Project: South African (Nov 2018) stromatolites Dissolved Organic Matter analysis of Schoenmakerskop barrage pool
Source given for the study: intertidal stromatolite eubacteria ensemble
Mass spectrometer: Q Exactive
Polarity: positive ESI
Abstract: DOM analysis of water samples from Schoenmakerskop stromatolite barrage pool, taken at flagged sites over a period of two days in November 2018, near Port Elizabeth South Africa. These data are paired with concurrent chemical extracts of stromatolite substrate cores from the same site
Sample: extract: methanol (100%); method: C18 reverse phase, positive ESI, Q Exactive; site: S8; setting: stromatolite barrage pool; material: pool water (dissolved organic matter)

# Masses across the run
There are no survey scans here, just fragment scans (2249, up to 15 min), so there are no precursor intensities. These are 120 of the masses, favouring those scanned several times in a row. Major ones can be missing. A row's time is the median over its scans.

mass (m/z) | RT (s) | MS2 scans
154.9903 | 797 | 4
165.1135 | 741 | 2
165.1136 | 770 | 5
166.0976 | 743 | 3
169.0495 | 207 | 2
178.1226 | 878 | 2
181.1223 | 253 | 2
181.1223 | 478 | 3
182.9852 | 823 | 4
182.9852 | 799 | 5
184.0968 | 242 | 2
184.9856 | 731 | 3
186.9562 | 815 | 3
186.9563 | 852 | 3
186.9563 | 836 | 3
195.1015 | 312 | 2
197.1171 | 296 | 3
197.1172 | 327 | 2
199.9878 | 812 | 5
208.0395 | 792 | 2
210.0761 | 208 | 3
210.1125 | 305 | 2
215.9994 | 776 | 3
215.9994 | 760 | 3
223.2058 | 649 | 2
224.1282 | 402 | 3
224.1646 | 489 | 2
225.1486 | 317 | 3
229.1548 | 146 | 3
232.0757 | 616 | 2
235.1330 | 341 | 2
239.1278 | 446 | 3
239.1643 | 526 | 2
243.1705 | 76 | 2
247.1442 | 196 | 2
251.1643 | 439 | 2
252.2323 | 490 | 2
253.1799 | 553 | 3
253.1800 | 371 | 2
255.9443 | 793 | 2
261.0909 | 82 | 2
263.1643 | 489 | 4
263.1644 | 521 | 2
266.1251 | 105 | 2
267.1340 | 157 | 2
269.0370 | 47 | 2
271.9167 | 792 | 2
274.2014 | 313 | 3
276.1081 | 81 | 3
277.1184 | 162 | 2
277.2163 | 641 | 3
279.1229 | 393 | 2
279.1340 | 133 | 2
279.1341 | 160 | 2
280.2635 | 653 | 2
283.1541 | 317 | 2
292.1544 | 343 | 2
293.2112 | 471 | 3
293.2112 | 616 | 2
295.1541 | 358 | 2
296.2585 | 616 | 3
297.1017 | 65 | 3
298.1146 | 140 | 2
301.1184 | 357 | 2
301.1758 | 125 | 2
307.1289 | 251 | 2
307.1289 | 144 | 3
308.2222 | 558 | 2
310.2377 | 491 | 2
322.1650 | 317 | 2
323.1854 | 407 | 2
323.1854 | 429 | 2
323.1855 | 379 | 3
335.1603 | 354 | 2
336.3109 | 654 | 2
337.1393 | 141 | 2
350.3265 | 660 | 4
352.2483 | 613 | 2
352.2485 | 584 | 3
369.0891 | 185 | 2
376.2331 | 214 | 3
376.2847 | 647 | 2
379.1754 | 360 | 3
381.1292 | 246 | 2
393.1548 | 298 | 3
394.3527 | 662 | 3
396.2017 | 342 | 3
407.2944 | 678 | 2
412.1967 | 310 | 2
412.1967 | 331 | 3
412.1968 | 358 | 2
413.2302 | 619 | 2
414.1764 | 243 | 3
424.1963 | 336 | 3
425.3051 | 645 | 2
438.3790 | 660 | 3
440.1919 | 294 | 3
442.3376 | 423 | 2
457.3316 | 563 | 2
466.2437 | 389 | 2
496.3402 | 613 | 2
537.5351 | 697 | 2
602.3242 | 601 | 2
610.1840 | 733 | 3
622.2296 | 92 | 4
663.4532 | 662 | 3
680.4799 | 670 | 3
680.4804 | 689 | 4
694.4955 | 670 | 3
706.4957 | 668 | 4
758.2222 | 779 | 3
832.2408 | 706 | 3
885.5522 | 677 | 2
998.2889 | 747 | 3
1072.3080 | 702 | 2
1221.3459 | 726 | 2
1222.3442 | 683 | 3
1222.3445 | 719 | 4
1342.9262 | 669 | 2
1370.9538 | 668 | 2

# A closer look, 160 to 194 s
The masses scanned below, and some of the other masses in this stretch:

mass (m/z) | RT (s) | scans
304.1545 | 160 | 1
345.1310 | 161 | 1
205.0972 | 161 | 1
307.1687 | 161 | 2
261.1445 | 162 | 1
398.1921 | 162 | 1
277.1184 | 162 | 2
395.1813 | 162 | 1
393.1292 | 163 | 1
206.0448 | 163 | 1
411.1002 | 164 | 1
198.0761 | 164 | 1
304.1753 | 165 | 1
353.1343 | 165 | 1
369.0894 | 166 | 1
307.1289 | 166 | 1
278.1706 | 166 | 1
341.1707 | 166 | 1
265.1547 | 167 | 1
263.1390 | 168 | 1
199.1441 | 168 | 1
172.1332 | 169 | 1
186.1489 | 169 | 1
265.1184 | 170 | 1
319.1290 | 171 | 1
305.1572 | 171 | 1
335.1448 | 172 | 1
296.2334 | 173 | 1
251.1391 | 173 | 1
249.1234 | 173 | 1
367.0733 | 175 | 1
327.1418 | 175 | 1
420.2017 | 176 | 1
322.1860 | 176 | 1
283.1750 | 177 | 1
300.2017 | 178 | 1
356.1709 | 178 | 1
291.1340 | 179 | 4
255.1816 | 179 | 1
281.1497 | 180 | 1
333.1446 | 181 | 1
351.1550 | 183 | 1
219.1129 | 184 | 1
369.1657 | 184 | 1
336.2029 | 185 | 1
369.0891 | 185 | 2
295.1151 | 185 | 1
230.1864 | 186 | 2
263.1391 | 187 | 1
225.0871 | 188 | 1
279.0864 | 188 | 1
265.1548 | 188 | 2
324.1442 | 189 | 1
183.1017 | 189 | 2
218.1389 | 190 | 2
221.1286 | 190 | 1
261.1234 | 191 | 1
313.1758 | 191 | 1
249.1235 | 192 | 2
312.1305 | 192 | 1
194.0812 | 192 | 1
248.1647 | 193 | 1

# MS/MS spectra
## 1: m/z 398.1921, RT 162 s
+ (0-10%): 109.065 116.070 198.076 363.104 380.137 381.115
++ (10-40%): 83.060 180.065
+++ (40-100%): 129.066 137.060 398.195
Candidate ion formulas, none certain: C18H28N3O7+ 0.49. Small ions: 129.066 C5H9N2O2+, 83.060 C4H7N2+.

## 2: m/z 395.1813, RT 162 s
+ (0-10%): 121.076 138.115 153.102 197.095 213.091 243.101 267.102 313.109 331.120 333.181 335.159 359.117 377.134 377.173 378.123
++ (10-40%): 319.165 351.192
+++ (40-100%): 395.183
Candidate ion formulas, none certain: C19H27N2O7+ 0.72. Top candidate: [M+H]+ of C19H26N2O7. Assuming C19H27N2O7+: fragments: 351.192 C18H27N2O5+, 319.165 C17H23N2O4+, 153.102 C8H13N2O+, 121.076 C7H9N2+. Neutral losses: CO2 to 351.192.

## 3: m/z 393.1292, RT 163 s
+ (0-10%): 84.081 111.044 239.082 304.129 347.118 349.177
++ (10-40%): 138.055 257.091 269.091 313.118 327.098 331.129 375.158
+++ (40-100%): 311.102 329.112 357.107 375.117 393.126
Neutral losses: 2 H2O to 357.107, CH2O2 + H2O to 329.112. Small ions: 138.055 C7H8NO2+, 111.044 C6H7O2+, 84.081 C5H10N+.

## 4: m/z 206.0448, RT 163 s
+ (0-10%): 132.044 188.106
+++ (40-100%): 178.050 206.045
Assigned ions: 178.050 C9H8NO3+, 132.044 C8H6NO+. [M+H]+ of C10H7NO4; best candidate, uncertain: xanthurenic acid, O=C(O)c1cc(O)c2cccc(O)c2n1. (p = 0.58).
Candidates for C10H7NO4 [M+H]+, with the chance of each:
xanthurenic acid, O=C(O)c1cc(O)c2cccc(O)c2n1, p=0.58
6-hydroxykynurenic acid, O=C(O)c1cc(=O)c2cc(O)ccc2[nH]1, p=0.05
none of these, p=0.37

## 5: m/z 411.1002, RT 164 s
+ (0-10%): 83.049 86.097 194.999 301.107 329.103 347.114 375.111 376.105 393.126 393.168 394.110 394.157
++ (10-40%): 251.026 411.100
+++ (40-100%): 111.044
Small ions: 111.044 C6H7O2+, 83.049 C5H7O+.

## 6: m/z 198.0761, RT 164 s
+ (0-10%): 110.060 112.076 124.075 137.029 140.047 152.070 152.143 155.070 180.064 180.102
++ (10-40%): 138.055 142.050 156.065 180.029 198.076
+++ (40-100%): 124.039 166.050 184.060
Assigned ions: 166.050 C8H8NO3+, 124.039 C6H6NO2+. Ion formula C9H12NO4+; adduct and structure open. (p = 1.00)

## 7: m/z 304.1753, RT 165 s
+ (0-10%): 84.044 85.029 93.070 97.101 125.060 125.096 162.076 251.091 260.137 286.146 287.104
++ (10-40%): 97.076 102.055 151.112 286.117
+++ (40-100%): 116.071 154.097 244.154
Tentative composition C14H26NO6+. (p = 0.65)

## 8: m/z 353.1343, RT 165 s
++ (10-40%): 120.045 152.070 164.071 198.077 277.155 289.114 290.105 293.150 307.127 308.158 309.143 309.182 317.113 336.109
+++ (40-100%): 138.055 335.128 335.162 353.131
Peaks explained: 317.113 C16H17N2O5+, 198.077 C9H12NO4+, 164.071 C9H10NO2+, 138.055 C7H8NO2+. Ion formula C16H21N2O7+; adduct and structure open.

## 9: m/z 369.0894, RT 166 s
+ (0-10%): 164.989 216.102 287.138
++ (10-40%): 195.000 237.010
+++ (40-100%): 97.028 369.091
Candidate ion formulas, none certain: C10H17N4O11+ 0.24. Small ions: 97.028 C5H5O2+.

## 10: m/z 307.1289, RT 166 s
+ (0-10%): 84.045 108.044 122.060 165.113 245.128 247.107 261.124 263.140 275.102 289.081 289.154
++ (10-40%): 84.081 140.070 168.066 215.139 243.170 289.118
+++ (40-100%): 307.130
Tentative composition C15H19N2O5+. (p = 0.77)

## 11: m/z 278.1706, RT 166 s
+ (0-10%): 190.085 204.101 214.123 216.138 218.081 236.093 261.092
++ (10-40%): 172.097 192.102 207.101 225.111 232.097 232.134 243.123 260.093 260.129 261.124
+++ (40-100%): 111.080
Small ions: 172.097 C8H14NO3+, 111.080 C7H11O+.

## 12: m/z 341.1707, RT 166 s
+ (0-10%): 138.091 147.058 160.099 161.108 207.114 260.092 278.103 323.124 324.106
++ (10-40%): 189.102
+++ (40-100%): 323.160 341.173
Peaks explained: 323.160 C16H23N2O5+, 278.103 C14H16NO5+, 260.092 C14H14NO4+, 207.114 C11H15N2O2+, 189.102 C11H13N2O+. Tentative composition C16H25N2O6+. (p = 0.69)

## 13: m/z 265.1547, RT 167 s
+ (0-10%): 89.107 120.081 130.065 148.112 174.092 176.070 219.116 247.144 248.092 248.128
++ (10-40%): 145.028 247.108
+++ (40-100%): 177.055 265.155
Likely Feruloylputrescine, COc1cc(C=CC(=O)NCCCCN)ccc1O (C14H20N2O3, [M+H]+). (p = 0.73).
Candidates for C14H20N2O3 [M+H]+, with the chance of each:
Feruloylputrescine, COc1cc(C=CC(=O)NCCCCN)ccc1O, p=0.73
COc1ccc(C=CC(=O)NCCCCN)cc1O, p=0.03
none of these, p=0.24

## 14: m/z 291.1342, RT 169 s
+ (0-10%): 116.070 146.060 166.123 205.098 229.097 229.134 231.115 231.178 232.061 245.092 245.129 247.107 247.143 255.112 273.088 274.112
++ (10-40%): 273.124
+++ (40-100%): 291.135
Peaks explained: 273.124 C15H17N2O3+, 245.129 C14H17N2O2+. Ion formula C15H19N2O4+; adduct and structure open. (p = 0.98)

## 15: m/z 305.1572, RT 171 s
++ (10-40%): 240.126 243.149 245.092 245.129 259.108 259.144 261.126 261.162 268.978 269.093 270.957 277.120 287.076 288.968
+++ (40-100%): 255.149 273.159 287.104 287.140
Unknown.

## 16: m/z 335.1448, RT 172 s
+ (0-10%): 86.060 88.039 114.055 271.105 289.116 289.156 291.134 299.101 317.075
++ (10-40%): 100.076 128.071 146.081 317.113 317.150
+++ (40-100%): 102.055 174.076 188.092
C13H23N2O8+; most likely C13H22N2O8 as [M+H]+. No structure assigned. (p = 0.97). Class: Carboxylic acids and derivatives.
Candidates for C13H22N2O8 [M+H]+, with the chance of each:
COC(=O)CN(CCN(CC(=O)OC)CC(=O)OC)CC(=O)O, p=0.31
none of these, p=0.69

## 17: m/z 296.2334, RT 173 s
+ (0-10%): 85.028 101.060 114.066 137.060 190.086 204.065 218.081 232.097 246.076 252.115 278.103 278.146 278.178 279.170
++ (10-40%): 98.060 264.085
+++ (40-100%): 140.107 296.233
Small ions: 140.107 C8H14NO+, 114.066 C4H8N3O+, 101.060 C5H9O2+, 98.060 C5H8NO+, 85.028 C4H5O2+.

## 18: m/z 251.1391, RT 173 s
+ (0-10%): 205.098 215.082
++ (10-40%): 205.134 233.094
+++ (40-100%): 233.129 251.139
C13H19N2O3+; most likely C13H18N2O3 as [M+H]+. No structure assigned. (p = 0.73)

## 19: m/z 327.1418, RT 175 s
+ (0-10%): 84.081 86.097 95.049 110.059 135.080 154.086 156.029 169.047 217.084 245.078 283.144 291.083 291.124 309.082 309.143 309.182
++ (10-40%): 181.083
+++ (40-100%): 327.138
Neutral losses: C6H10O4 to 181.083. Small ions: 154.086 C8H12NO2+, 95.049 C6H7O+, 86.097 C5H12N+, 84.081 C5H10N+.

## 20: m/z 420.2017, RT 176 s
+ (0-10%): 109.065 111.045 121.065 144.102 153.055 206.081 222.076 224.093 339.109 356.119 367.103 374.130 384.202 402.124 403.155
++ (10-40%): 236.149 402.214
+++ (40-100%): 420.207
Small ions: 153.055 C8H9O3+, 144.102 C7H14NO2+, 121.065 C8H9O+, 109.065 C7H9O+.

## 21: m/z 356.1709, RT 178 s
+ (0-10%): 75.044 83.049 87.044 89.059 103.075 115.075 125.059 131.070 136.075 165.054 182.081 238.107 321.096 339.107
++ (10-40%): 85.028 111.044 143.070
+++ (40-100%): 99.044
Ion formula C17H26NO7+; adduct and structure open. (p = 0.98)

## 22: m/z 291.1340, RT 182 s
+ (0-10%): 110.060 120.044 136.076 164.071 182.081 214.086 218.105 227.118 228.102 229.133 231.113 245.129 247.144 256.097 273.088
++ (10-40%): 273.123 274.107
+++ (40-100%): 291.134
Ion formula C15H19N2O4+; adduct and structure open. (p = 0.99)

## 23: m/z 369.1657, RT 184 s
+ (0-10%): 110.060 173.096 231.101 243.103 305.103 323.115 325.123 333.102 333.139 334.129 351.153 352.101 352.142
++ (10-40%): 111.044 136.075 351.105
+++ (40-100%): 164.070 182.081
Ion formula C17H25N2O7+; adduct and structure open. (p = 0.93)

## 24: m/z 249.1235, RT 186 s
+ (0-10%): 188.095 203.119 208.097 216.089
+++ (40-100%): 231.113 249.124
Fragment formulas: 231.113 C13H15N2O2+, 203.119 C12H15N2O+. C13H17N2O3+; most likely C13H16N2O3 as [M+H]+. No structure assigned. (p = 0.73).
Candidates for C13H16N2O3 [M+H]+, with the chance of each:
CC1=C(N2CC2)C(=O)C(CCO)=C(N2CC2)C1=O, p=0.07
Cc1c(CO)c2c(n1C)C(=O)C=C(N(C)C)C2=O, p=0.07
none of these, p=0.86

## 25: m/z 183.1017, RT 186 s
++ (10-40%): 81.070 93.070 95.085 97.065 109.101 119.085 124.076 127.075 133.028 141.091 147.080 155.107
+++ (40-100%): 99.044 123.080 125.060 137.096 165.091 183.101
Ion formula C10H15O3+; adduct and structure open. (p = 1.00)

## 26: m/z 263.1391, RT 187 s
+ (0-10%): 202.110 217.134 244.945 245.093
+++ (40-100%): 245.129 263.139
C14H19N2O3+; most likely C14H18N2O3 as [M+H]+. No structure assigned. (p = 0.71)

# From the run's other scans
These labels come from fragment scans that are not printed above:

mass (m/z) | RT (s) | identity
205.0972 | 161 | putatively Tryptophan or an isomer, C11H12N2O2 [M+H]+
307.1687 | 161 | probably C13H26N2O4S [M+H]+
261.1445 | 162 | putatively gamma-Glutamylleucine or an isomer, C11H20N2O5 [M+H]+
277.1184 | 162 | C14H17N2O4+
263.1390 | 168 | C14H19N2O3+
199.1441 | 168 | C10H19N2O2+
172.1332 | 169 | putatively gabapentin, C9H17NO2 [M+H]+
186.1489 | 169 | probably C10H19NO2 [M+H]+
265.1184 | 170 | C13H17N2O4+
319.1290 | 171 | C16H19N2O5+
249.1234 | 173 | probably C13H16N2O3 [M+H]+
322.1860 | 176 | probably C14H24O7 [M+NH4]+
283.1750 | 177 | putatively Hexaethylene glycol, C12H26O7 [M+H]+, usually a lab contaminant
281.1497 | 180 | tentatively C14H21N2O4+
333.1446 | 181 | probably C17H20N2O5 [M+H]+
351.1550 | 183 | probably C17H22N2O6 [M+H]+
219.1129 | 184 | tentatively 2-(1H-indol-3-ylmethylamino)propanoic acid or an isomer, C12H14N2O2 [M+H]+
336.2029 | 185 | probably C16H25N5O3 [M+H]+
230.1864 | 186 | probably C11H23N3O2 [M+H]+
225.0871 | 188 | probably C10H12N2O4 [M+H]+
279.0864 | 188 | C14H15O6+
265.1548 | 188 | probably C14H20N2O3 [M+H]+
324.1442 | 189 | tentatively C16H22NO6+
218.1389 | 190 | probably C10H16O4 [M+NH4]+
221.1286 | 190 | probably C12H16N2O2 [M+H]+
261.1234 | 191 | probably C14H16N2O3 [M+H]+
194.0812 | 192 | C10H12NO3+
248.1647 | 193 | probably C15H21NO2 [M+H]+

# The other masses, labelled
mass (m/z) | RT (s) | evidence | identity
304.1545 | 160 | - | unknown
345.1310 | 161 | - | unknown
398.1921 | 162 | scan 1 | unknown
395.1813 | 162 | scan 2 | unknown
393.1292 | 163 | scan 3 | unknown
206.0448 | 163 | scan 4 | tentatively xanthurenic acid, C10H7NO4 [M+H]+
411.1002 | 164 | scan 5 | unknown
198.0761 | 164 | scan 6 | C9H12NO4+
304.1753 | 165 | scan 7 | tentatively C14H26NO6+
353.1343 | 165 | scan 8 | probably C16H21N2O7+
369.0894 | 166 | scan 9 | unknown
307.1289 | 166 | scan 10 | tentatively C15H19N2O5+
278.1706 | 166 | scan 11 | unknown
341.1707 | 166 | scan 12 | tentatively C16H25N2O6+
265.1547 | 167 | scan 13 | likely Feruloylputrescine, C14H20N2O3 [M+H]+
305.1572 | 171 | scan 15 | unknown
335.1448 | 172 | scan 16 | probably C13H22N2O8 [M+H]+
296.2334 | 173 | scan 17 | unknown
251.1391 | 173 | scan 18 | probably C13H18N2O3 [M+H]+
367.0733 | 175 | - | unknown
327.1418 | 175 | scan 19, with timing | probably [M+Na]+ of the molecule that gives 322.1860 (C14H24O7)
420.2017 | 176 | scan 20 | unknown
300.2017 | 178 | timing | probably [M+NH4]+ of the molecule that gives 283.1750 (putatively Hexaethylene glycol), usually a lab contaminant
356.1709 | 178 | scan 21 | C17H26NO7+
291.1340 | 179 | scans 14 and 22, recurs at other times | C15H19N2O4+ (perhaps background, or a peak's tail)
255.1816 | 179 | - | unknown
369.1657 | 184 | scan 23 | C17H25N2O7+
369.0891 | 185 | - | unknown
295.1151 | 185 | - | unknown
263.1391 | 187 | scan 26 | probably C14H18N2O3 [M+H]+
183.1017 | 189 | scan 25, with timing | probably [M+H-H2O]+ of the molecule that gives 218.1389 (C10H16O4)
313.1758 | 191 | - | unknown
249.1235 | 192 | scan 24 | probably C13H16N2O3 [M+H]+
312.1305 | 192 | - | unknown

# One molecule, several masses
- At 176 s, 2 masses probably come from one molecule, C14H24O7: 322.1860 [M+NH4]+ and 327.1418 [M+Na]+.
- At 177 s, 2 masses probably come from one molecule, putatively Hexaethylene glycol (C12H26O7), usually a lab contaminant: 283.1750 [M+H]+ and 300.2017 [M+NH4]+.
- At 190 s, 2 masses probably come from one molecule, C10H16O4: 218.1389 [M+NH4]+ and 183.1017 [M+H-H2O]+.